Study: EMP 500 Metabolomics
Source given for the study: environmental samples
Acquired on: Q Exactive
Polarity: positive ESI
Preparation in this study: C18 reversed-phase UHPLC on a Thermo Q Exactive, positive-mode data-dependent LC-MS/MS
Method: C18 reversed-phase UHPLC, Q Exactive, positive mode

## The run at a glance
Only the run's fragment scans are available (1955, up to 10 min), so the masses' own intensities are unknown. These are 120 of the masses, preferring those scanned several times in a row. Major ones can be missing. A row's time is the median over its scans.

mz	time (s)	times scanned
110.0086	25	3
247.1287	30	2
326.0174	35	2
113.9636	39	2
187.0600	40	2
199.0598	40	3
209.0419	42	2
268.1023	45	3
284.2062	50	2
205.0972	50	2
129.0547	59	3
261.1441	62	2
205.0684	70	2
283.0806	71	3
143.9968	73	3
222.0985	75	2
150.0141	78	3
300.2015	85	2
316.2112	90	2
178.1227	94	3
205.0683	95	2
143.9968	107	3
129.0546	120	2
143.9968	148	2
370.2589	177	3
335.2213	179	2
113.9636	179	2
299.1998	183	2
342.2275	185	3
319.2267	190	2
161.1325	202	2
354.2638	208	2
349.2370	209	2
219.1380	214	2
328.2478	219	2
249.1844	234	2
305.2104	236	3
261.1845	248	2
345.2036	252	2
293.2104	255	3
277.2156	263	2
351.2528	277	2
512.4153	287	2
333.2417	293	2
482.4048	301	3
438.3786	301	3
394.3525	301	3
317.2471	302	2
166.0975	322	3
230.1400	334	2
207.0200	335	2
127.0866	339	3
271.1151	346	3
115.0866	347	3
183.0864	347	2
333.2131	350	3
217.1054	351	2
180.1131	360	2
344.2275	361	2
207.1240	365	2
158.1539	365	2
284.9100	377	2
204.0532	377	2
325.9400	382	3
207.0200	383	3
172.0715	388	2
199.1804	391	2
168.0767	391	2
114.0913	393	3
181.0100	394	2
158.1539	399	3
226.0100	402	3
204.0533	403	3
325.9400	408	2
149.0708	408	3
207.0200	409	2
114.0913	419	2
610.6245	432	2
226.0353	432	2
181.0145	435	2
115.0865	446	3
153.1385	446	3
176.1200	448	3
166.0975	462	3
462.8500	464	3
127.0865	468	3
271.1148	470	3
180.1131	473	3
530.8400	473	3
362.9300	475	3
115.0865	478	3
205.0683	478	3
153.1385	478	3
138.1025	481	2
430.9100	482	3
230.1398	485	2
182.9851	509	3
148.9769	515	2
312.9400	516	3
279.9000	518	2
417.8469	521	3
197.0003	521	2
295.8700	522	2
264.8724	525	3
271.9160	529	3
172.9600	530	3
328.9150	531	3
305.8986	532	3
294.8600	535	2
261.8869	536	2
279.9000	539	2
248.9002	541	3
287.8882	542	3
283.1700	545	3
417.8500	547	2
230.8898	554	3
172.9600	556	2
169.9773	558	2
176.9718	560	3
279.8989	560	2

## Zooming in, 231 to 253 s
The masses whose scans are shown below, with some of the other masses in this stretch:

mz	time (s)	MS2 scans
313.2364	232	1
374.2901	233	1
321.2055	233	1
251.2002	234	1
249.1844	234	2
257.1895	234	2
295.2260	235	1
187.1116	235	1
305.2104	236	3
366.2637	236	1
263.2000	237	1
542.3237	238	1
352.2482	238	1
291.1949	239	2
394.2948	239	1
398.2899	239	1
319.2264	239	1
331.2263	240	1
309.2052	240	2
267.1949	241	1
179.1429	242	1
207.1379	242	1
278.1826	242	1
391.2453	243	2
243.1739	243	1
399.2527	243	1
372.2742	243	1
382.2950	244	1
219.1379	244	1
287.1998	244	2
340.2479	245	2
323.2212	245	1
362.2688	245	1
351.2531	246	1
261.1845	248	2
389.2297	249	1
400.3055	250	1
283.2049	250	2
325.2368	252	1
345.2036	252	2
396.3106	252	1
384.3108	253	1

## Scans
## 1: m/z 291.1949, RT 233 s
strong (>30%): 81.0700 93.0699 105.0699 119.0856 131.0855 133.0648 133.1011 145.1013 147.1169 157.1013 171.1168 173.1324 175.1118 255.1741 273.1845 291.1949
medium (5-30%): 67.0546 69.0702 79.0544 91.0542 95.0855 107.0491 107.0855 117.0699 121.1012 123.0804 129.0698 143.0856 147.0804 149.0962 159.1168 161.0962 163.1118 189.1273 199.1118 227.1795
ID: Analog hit: Prostaglandin A1 | CCCCCC(O)C=CC1C=CC(=O)C1CCCCCCC(=O)O | [M+H-H2O]+ | delta -28.0313 | -C2H4. That gives C18H27O3+. The formula is firmer than the structure.
Assigned peaks:
67.0546 = C5H7+
69.0702 = C5H9+
79.0544 = C6H7+
81.0700 = C6H9+
91.0542 = C7H7+
93.0699 = C7H9+
95.0855 = C7H11+
105.0699 = C8H9+
107.0491 = C7H7O+
107.0855 = C8H11+
117.0699 = C9H9+
119.0856 = C9H11+
123.0804 = C8H11O+
129.0698 = C10H9+
131.0855 = C10H11+
133.0648 = C9H9O+
133.1011 = C10H13+
143.0856 = C11H11+
145.1013 = C11H13+
147.0804 = C10H11O+
147.1169 = C11H15+
157.1013 = C12H13+
159.1168 = C12H15+
161.0962 = C11H13O+
163.1118 = C11H15O+
171.1168 = C13H15+
173.1324 = C13H17+
175.1118 = C12H15O+
189.1273 = C13H17O+
227.1795 = C17H23+ loss of CH2O2 + H2O
255.1741 = C18H23O+ loss of 2 H2O
273.1845 = C18H25O2+ loss of H2O
291.1949 = C18H27O3+ (precursor)

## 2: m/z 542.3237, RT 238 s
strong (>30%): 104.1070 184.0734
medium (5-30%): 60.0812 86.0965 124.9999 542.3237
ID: Level 3: LPC 20:5 | C28H48NO7P | [M+H]+.
Assigned peaks:
60.0812 = C3H10N+
86.0965 = C5H12N+
104.1070 = C5H14NO+
124.9999 = C2H6O4P+
184.0734 = C5H15NO4P+
542.3237 = C28H49NO7P+ (precursor)

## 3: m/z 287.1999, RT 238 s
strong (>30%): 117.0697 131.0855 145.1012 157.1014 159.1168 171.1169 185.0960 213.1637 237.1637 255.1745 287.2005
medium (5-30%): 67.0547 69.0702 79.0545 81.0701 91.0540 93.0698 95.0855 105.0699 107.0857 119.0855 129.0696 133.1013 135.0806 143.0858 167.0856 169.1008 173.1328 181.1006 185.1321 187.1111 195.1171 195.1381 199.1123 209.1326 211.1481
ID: Composition C19H27O2+; not identified further. Confidence 1.00.
Assigned peaks:
67.0547 = C5H7+
69.0702 = C5H9+
79.0545 = C6H7+
81.0701 = C6H9+
91.0540 = C7H7+
93.0698 = C7H9+
95.0855 = C7H11+
105.0699 = C8H9+
107.0857 = C8H11+
117.0697 = C9H9+
119.0855 = C9H11+
129.0696 = C10H9+
131.0855 = C10H11+
133.1013 = C10H13+
135.0806 = C9H11O+
143.0858 = C11H11+
145.1012 = C11H13+
157.1014 = C12H13+
159.1168 = C12H15+
169.1008 = C13H13+
171.1169 = C13H15+
173.1328 = C13H17+
185.0960 = C13H13O+
185.1321 = C14H17+
187.1111 = C13H15O+
195.1381 = C12H19O2+ loss of C7H8
199.1123 = C14H15O+ loss of C5H12O
209.1326 = C16H17+
211.1481 = C16H19+ loss of C3H8O2
213.1637 = C16H21+ loss of C3H6O2
237.1637 = C18H21+
255.1745 = C18H23O+ loss of CH4O
287.2005 = C19H27O2+ (precursor)

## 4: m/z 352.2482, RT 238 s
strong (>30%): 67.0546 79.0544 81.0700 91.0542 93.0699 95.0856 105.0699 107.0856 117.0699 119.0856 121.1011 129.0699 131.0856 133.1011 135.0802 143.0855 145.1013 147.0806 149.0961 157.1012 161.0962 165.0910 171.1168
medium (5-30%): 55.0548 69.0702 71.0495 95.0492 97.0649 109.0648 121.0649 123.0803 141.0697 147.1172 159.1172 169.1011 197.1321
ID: Ion C20H34NO4+, likely [M+NH4]+ of C20H30O4; structure open. Confidence 0.98.
Assigned peaks:
55.0548 = C4H7+
67.0546 = C5H7+
69.0702 = C5H9+
71.0495 = C4H7O+
79.0544 = C6H7+
81.0700 = C6H9+
91.0542 = C7H7+
93.0699 = C7H9+
95.0492 = C6H7O+
95.0856 = C7H11+
97.0649 = C6H9O+
105.0699 = C8H9+
107.0856 = C8H11+
109.0648 = C7H9O+
117.0699 = C9H9+
119.0856 = C9H11+
121.0649 = C8H9O+
121.1011 = C9H13+
123.0803 = C8H11O+
129.0699 = C10H9+
131.0856 = C10H11+
133.1011 = C10H13+
135.0802 = C9H11O+
141.0697 = C11H9+
143.0855 = C11H11+
145.1013 = C11H13+
147.0806 = C10H11O+
147.1172 = C11H15+
149.0961 = C10H13O+
157.1012 = C12H13+
159.1172 = C12H15+
161.0962 = C11H13O+
165.0910 = C10H13O2+
169.1011 = C13H13+
171.1168 = C13H15+

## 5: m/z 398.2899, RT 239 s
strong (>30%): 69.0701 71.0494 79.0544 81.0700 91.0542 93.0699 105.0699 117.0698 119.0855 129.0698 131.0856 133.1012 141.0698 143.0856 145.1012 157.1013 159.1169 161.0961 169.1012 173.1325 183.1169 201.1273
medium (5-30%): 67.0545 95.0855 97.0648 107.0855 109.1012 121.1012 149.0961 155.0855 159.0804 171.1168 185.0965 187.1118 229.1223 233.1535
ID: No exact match. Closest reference: a known compound, CC(=O)OCC(=CC(=O)O)CCC1C(C=O)=CCC2C(C)(C)CCCC12C ([M+NH4]+ 394.2588), shifted by +4.0313 (+H4). Ion C22H40NO5+, neutral C22H36O5. The scaffold is a hypothesis.
Assigned peaks:
67.0545 = C5H7+
69.0701 = C5H9+
79.0544 = C6H7+
81.0700 = C6H9+
91.0542 = C7H7+
93.0699 = C7H9+
95.0855 = C7H11+
105.0699 = C8H9+
107.0855 = C8H11+
109.1012 = C8H13+
117.0698 = C9H9+
119.0855 = C9H11+
121.1012 = C9H13+
129.0698 = C10H9+
131.0856 = C10H11+
133.1012 = C10H13+
143.0856 = C11H11+
145.1012 = C11H13+
155.0855 = C12H11+
157.1013 = C12H13+
159.0804 = C11H11O+
159.1169 = C12H15+
161.0961 = C11H13O+
169.1012 = C13H13+
171.1168 = C13H15+
173.1325 = C13H17+
183.1169 = C14H15+
187.1118 = C13H15O+
201.1273 = C14H17O+

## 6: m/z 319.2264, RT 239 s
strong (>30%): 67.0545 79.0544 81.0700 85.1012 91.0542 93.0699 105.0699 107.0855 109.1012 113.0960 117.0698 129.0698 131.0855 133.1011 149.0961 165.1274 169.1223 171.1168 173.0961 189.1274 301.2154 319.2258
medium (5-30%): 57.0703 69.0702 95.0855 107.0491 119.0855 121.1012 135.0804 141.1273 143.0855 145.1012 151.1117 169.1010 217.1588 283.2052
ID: Composition C20H31O3+; not identified further. Confidence 1.00.
Assigned peaks:
57.0703 = C4H9+
67.0545 = C5H7+
69.0702 = C5H9+
79.0544 = C6H7+
81.0700 = C6H9+
85.1012 = C6H13+
91.0542 = C7H7+
93.0699 = C7H9+
95.0855 = C7H11+
105.0699 = C8H9+
107.0491 = C7H7O+
107.0855 = C8H11+
109.1012 = C8H13+
113.0960 = C7H13O+
117.0698 = C9H9+
119.0855 = C9H11+
121.1012 = C9H13+
129.0698 = C10H9+
131.0855 = C10H11+
133.1011 = C10H13+
135.0804 = C9H11O+
141.1273 = C9H17O+
143.0855 = C11H11+
145.1012 = C11H13+
149.0961 = C10H13O+
151.1117 = C10H15O+
165.1274 = C11H17O+
169.1010 = C13H13+
169.1223 = C10H17O2+
171.1168 = C13H15+
173.0961 = C12H13O+
189.1274 = C13H17O+
217.1588 = C15H21O+
283.2052 = C20H27O+ loss of 2 H2O
301.2154 = C20H29O2+ loss of H2O
319.2258 = C20H31O3+ (precursor)

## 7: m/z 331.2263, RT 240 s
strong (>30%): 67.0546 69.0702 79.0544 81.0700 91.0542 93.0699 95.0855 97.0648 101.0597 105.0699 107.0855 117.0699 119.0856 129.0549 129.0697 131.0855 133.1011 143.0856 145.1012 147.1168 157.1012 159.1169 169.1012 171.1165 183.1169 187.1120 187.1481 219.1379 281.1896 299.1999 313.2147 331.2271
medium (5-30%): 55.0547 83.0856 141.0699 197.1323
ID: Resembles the [M+H-H2O]+ spectrum of FA 20:4;O (m/z 303.2319); the precursor differs by +CO. Ion formula C21H31O3+. The formula is firmer than the structure.
Assigned peaks:
55.0547 = C4H7+
67.0546 = C5H7+
69.0702 = C5H9+
79.0544 = C6H7+
81.0700 = C6H9+
91.0542 = C7H7+
93.0699 = C7H9+
95.0855 = C7H11+
97.0648 = C6H9O+
101.0597 = C5H9O2+
105.0699 = C8H9+
107.0855 = C8H11+
117.0699 = C9H9+
119.0856 = C9H11+
129.0549 = C6H9O3+
129.0697 = C10H9+
131.0855 = C10H11+
133.1011 = C10H13+
141.0699 = C11H9+
143.0856 = C11H11+
145.1012 = C11H13+
147.1168 = C11H15+
157.1012 = C12H13+
159.1169 = C12H15+
169.1012 = C13H13+
171.1165 = C13H15+
183.1169 = C14H15+
187.1120 = C13H15O+
187.1481 = C14H19+
197.1323 = C15H17+
219.1379 = C14H19O2+
313.2147 = C21H29O2+ loss of H2O
331.2271 = C21H31O3+ (precursor)

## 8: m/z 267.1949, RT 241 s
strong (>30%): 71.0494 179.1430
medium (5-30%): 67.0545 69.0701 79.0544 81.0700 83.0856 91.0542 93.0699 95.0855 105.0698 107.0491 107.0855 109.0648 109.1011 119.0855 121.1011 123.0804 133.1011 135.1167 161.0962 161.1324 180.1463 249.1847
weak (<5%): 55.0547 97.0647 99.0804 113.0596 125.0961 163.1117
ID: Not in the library, but it fragments like FA 18:3;O offset by -28.0313 = -C2H4. Likely C16H26O3, observed as [M+H]+. Suggests C2H4 fewer (chain two carbons shorter). The link is tentative.
Assigned peaks:
55.0547 = C4H7+
67.0545 = C5H7+
69.0701 = C5H9+
71.0494 = C4H7O+
79.0544 = C6H7+
81.0700 = C6H9+
83.0856 = C6H11+
91.0542 = C7H7+
93.0699 = C7H9+
95.0855 = C7H11+
97.0647 = C6H9O+
99.0804 = C6H11O+
105.0698 = C8H9+
107.0491 = C7H7O+
107.0855 = C8H11+
109.0648 = C7H9O+
109.1011 = C8H13+
113.0596 = C6H9O2+
119.0855 = C9H11+
121.1011 = C9H13+
123.0804 = C8H11O+
133.1011 = C10H13+
135.1167 = C10H15+
161.1324 = C12H17+
163.1117 = C11H15O+
179.1430 = C12H19O+ loss of C4H8O2
249.1847 = C16H25O2+ loss of H2O

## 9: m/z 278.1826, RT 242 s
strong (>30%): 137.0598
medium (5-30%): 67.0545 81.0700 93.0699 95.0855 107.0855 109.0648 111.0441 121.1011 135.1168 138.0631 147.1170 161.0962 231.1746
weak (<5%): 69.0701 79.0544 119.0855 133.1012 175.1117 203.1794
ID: Low-mass fragments fit 135.1168 C10H15+, 121.1011 C9H13+, 109.0648 C7H9O+, 107.0855 C8H11+, 95.0855 C7H11+, 93.0699 C7H9+, 81.0700 C6H9+, 67.0545 C5H7+. No confident formula. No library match.

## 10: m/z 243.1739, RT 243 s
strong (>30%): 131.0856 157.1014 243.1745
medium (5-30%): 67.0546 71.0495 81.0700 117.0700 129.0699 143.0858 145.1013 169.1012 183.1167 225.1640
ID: Composition C17H23O+; not identified further. Confidence 1.00.
Assigned peaks:
67.0546 = C5H7+
71.0495 = C4H7O+
81.0700 = C6H9+
117.0700 = C9H9+
129.0699 = C10H9+
131.0856 = C10H11+
143.0858 = C11H11+
145.1013 = C11H13+ loss of C6H10O
157.1014 = C12H13+ loss of C5H10O
169.1012 = C13H13+ loss of C4H10O
183.1167 = C14H15+ loss of C3H8O
225.1640 = C17H21+ loss of H2O
243.1745 = C17H23O+ (precursor)
Candidates for C17H22O [M+H]+, with the chance of each:
1,1,4a-trimethyl-4,9,10,10a-tetrahydro-3H-phenanthren-2-one, CC1(C)C(=O)CCC2(C)c3ccccc3CCC12 (15%)
not listed (85%)

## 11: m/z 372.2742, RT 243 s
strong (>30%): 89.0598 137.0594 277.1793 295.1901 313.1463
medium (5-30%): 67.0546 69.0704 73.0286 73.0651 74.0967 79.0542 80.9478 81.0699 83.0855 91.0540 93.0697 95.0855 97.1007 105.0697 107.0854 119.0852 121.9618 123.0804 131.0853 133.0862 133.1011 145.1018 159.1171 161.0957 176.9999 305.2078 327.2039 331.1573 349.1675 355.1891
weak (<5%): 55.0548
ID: Ion C20H38NO5+, likely [M+NH4]+ of C20H34O5; structure open. Confidence 0.90.
Assigned peaks:
55.0548 = C4H7+
67.0546 = C5H7+
69.0704 = C5H9+
73.0286 = C3H5O2+
73.0651 = C4H9O+
79.0542 = C6H7+
81.0699 = C6H9+
83.0855 = C6H11+
91.0540 = C7H7+
93.0697 = C7H9+
95.0855 = C7H11+
97.1007 = C7H13+
105.0697 = C8H9+
107.0854 = C8H11+
119.0852 = C9H11+
123.0804 = C8H11O+
131.0853 = C10H11+
133.1011 = C10H13+
137.0594 = C8H9O2+
145.1018 = C11H13+
159.1171 = C12H15+
161.0957 = C11H13O+
277.1793 = C17H25O3+
295.1901 = C17H27O4+

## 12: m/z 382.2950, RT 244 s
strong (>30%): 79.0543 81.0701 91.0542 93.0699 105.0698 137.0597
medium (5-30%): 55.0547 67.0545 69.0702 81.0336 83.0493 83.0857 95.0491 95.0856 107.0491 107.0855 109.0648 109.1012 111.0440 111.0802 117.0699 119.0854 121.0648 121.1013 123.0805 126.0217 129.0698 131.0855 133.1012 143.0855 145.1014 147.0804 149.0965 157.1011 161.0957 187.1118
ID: Composition C22H40NO4+; not identified further. Confidence 1.00.
Assigned peaks:
55.0547 = C4H7+
67.0545 = C5H7+
69.0702 = C5H9+
79.0543 = C6H7+
81.0336 = C5H5O+
81.0701 = C6H9+
83.0493 = C5H7O+
83.0857 = C6H11+
91.0542 = C7H7+
93.0699 = C7H9+
95.0491 = C6H7O+
95.0856 = C7H11+
105.0698 = C8H9+
107.0491 = C7H7O+
107.0855 = C8H11+
109.0648 = C7H9O+
109.1012 = C8H13+
111.0440 = C6H7O2+
111.0802 = C7H11O+
117.0699 = C9H9+
119.0854 = C9H11+
121.0648 = C8H9O+
121.1013 = C9H13+
123.0805 = C8H11O+
129.0698 = C10H9+
131.0855 = C10H11+
133.1012 = C10H13+
137.0597 = C8H9O2+
143.0855 = C11H11+
145.1014 = C11H13+
147.0804 = C10H11O+
149.0965 = C10H13O+
157.1011 = C12H13+
161.0957 = C11H13O+
187.1118 = C13H15O+

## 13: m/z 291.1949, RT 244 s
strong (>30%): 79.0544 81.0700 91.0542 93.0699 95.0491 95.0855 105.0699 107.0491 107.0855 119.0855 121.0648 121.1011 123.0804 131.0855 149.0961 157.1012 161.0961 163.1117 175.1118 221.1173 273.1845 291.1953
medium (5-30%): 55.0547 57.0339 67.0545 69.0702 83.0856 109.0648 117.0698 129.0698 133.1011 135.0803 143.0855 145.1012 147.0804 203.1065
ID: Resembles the [M+H-H2O]+ spectrum of FA 18:3;O2 (m/z 293.2111); the precursor differs by -H2. That gives C18H27O3+. The link is tentative.
Assigned peaks:
55.0547 = C4H7+
67.0545 = C5H7+
69.0702 = C5H9+
79.0544 = C6H7+
81.0700 = C6H9+
83.0856 = C6H11+
91.0542 = C7H7+
93.0699 = C7H9+
95.0491 = C6H7O+
95.0855 = C7H11+
105.0699 = C8H9+
107.0491 = C7H7O+
107.0855 = C8H11+
109.0648 = C7H9O+
117.0698 = C9H9+
119.0855 = C9H11+
121.0648 = C8H9O+
121.1011 = C9H13+
123.0804 = C8H11O+
129.0698 = C10H9+
131.0855 = C10H11+
133.1011 = C10H13+
135.0803 = C9H11O+
143.0855 = C11H11+
145.1012 = C11H13+
147.0804 = C10H11O+
149.0961 = C10H13O+
157.1012 = C12H13+
161.0961 = C11H13O+
163.1117 = C11H15O+
175.1118 = C12H15O+
203.1065 = C13H15O2+ loss of C5H12O
221.1173 = C13H17O3+ loss of C5H10
273.1845 = C18H25O2+ loss of H2O
291.1953 = C18H27O3+ (precursor)

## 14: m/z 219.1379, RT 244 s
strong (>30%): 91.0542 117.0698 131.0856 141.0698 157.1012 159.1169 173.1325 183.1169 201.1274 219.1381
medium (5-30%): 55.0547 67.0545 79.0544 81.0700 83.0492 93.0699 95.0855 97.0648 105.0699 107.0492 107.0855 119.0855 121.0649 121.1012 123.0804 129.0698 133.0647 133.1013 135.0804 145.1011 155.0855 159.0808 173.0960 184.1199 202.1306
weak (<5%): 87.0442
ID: Composition C14H19O2+; not identified further. Confidence 1.00.
Assigned peaks:
55.0547 = C4H7+
67.0545 = C5H7+
79.0544 = C6H7+
81.0700 = C6H9+
83.0492 = C5H7O+
87.0442 = C4H7O2+
91.0542 = C7H7+
93.0699 = C7H9+
95.0855 = C7H11+
97.0648 = C6H9O+
105.0699 = C8H9+
107.0492 = C7H7O+
107.0855 = C8H11+
117.0698 = C9H9+
119.0855 = C9H11+
121.0649 = C8H9O+ loss of C6H10O
121.1012 = C9H13+ loss of C5H6O2
123.0804 = C8H11O+ loss of C6H8O
129.0698 = C10H9+ loss of C4H10O2
131.0856 = C10H11+ loss of C4H8O2
133.0647 = C9H9O+ loss of C5H10O
133.1013 = C10H13+ loss of C4H6O2
135.0804 = C9H11O+ loss of C5H8O
141.0698 = C11H9+
145.1011 = C11H13+ loss of C3H6O2
155.0855 = C12H11+
157.1012 = C12H13+ loss of C2H6O2
159.0808 = C11H11O+ loss of C3H8O
159.1169 = C12H15+ loss of C2H4O2
173.0960 = C12H13O+ loss of C2H6O
173.1325 = C13H17+ loss of CH2O2
183.1169 = C14H15+ loss of 2 H2O
201.1274 = C14H17O+ loss of H2O
219.1381 = C14H19O2+ (precursor)

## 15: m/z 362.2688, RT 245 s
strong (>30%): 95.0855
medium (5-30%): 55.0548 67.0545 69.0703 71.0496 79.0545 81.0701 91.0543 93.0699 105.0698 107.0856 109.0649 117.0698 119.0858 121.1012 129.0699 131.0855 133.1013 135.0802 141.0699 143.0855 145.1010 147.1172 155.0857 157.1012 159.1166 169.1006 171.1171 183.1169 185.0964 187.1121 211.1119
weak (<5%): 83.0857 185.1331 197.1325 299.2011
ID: Composition C22H36NO3+; not identified further. Confidence 1.00.
Assigned peaks:
55.0548 = C4H7+
67.0545 = C5H7+
69.0703 = C5H9+
71.0496 = C4H7O+
79.0545 = C6H7+
81.0701 = C6H9+
83.0857 = C6H11+
91.0543 = C7H7+
93.0699 = C7H9+
95.0855 = C7H11+
105.0698 = C8H9+
107.0856 = C8H11+
109.0649 = C7H9O+
117.0698 = C9H9+
119.0858 = C9H11+
121.1012 = C9H13+
129.0699 = C10H9+
131.0855 = C10H11+
133.1013 = C10H13+
135.0802 = C9H11O+
141.0699 = C11H9+
143.0855 = C11H11+
145.1010 = C11H13+
147.1172 = C11H15+
155.0857 = C12H11+
157.1012 = C12H13+
159.1166 = C12H15+
169.1006 = C13H13+
171.1171 = C13H15+
183.1169 = C14H15+
185.0964 = C13H13O+
185.1331 = C14H17+
187.1121 = C13H15O+
197.1325 = C15H17+
299.2011 = C20H27O2+

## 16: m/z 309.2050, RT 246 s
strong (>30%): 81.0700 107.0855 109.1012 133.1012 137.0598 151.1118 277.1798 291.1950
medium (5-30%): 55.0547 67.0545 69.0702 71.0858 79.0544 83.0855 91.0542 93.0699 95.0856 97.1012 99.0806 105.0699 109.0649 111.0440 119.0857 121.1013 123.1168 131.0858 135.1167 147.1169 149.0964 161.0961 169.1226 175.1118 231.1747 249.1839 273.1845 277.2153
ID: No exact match. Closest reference: FA 18:2;O3 ([M+H-2H2O]+ 293.2111), shifted by +15.9949 (+O). That gives C18H29O4+. The scaffold is a hypothesis.
Assigned peaks:
55.0547 = C4H7+
67.0545 = C5H7+
69.0702 = C5H9+
79.0544 = C6H7+
81.0700 = C6H9+
83.0855 = C6H11+
91.0542 = C7H7+
93.0699 = C7H9+
95.0856 = C7H11+
97.1012 = C7H13+
99.0806 = C6H11O+
105.0699 = C8H9+
107.0855 = C8H11+
109.0649 = C7H9O+
109.1012 = C8H13+
111.0440 = C6H7O2+
119.0857 = C9H11+
121.1013 = C9H13+
123.1168 = C9H15+
131.0858 = C10H11+
133.1012 = C10H13+
135.1167 = C10H15+
137.0598 = C8H9O2+
147.1169 = C11H15+
149.0964 = C10H13O+
151.1118 = C10H15O+
161.0961 = C11H13O+
175.1118 = C12H15O+
273.1845 = C18H25O2+ loss of 2 H2O
291.1950 = C18H27O3+ loss of H2O

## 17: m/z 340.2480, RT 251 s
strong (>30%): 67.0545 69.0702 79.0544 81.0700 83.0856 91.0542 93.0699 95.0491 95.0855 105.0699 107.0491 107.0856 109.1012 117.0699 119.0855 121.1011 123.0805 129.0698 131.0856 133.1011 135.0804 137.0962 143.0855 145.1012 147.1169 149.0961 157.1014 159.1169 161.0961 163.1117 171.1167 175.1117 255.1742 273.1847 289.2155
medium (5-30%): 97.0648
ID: Ion C19H34NO4+, likely [M+NH4]+ of C19H30O4; structure open. Confidence 0.95.
Assigned peaks:
67.0545 = C5H7+
69.0702 = C5H9+
79.0544 = C6H7+
81.0700 = C6H9+
83.0856 = C6H11+
91.0542 = C7H7+
93.0699 = C7H9+
95.0491 = C6H7O+
95.0855 = C7H11+
97.0648 = C6H9O+
105.0699 = C8H9+
107.0491 = C7H7O+
107.0856 = C8H11+
109.1012 = C8H13+
117.0699 = C9H9+
119.0855 = C9H11+
121.1011 = C9H13+
123.0805 = C8H11O+
129.0698 = C10H9+
131.0856 = C10H11+
133.1011 = C10H13+
135.0804 = C9H11O+
137.0962 = C9H13O+
143.0855 = C11H11+
145.1012 = C11H13+
147.1169 = C11H15+
149.0961 = C10H13O+
157.1014 = C12H13+
159.1169 = C12H15+
161.0961 = C11H13O+
163.1117 = C11H15O+
171.1167 = C13H15+
175.1117 = C12H15O+
255.1742 = C18H23O+
273.1847 = C18H25O2+

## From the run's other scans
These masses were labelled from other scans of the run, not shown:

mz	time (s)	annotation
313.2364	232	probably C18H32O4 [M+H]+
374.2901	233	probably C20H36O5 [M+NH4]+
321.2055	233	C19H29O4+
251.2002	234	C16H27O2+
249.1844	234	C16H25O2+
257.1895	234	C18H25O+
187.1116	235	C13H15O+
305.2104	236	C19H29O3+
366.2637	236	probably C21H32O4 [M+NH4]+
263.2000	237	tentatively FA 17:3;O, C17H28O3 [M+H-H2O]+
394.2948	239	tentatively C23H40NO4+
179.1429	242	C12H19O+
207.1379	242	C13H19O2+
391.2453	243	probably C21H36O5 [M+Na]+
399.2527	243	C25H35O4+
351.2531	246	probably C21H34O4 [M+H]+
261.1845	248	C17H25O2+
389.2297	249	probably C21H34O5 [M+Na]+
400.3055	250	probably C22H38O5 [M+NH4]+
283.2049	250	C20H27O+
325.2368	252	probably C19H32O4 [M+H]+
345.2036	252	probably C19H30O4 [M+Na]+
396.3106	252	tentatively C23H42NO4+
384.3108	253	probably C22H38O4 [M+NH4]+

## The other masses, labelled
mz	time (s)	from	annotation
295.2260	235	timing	probably [M+H-H2O]+ of the molecule that gives 313.2364 (C18H32O4)
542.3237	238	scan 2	LPC 20:5, C28H48NO7P [M+H]+
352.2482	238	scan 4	probably C20H30O4 [M+NH4]+
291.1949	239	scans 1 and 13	C18H27O3+
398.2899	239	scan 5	probably C22H36O5 [M+NH4]+
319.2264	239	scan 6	C20H31O3+
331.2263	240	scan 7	C21H31O3+
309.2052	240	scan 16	C18H29O4+
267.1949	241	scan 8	probably C16H26O3 [M+H]+
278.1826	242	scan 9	unknown
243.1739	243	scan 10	C17H23O+
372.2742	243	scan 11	probably C20H34O5 [M+NH4]+
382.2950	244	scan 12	C22H40NO4+
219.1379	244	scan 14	C14H19O2+
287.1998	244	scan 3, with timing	probably [M+H-2H2O]+ of the molecule that gives 340.2479 (C19H30O4)
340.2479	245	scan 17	probably C19H30O4 [M+NH4]+
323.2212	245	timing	probably [M+H]+ of the molecule that gives 340.2479 (C19H30O4)
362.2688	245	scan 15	C22H36NO3+

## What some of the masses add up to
- At 232 s, 2 masses probably come from one molecule, C18H32O4: 313.2364 [M+H]+ and 295.2260 [M+H-H2O]+.
- At 245 s, 3 masses probably come from one molecule, C19H30O4: 340.2479 [M+NH4]+, 323.2212 [M+H]+ and 287.1998 [M+H-2H2O]+.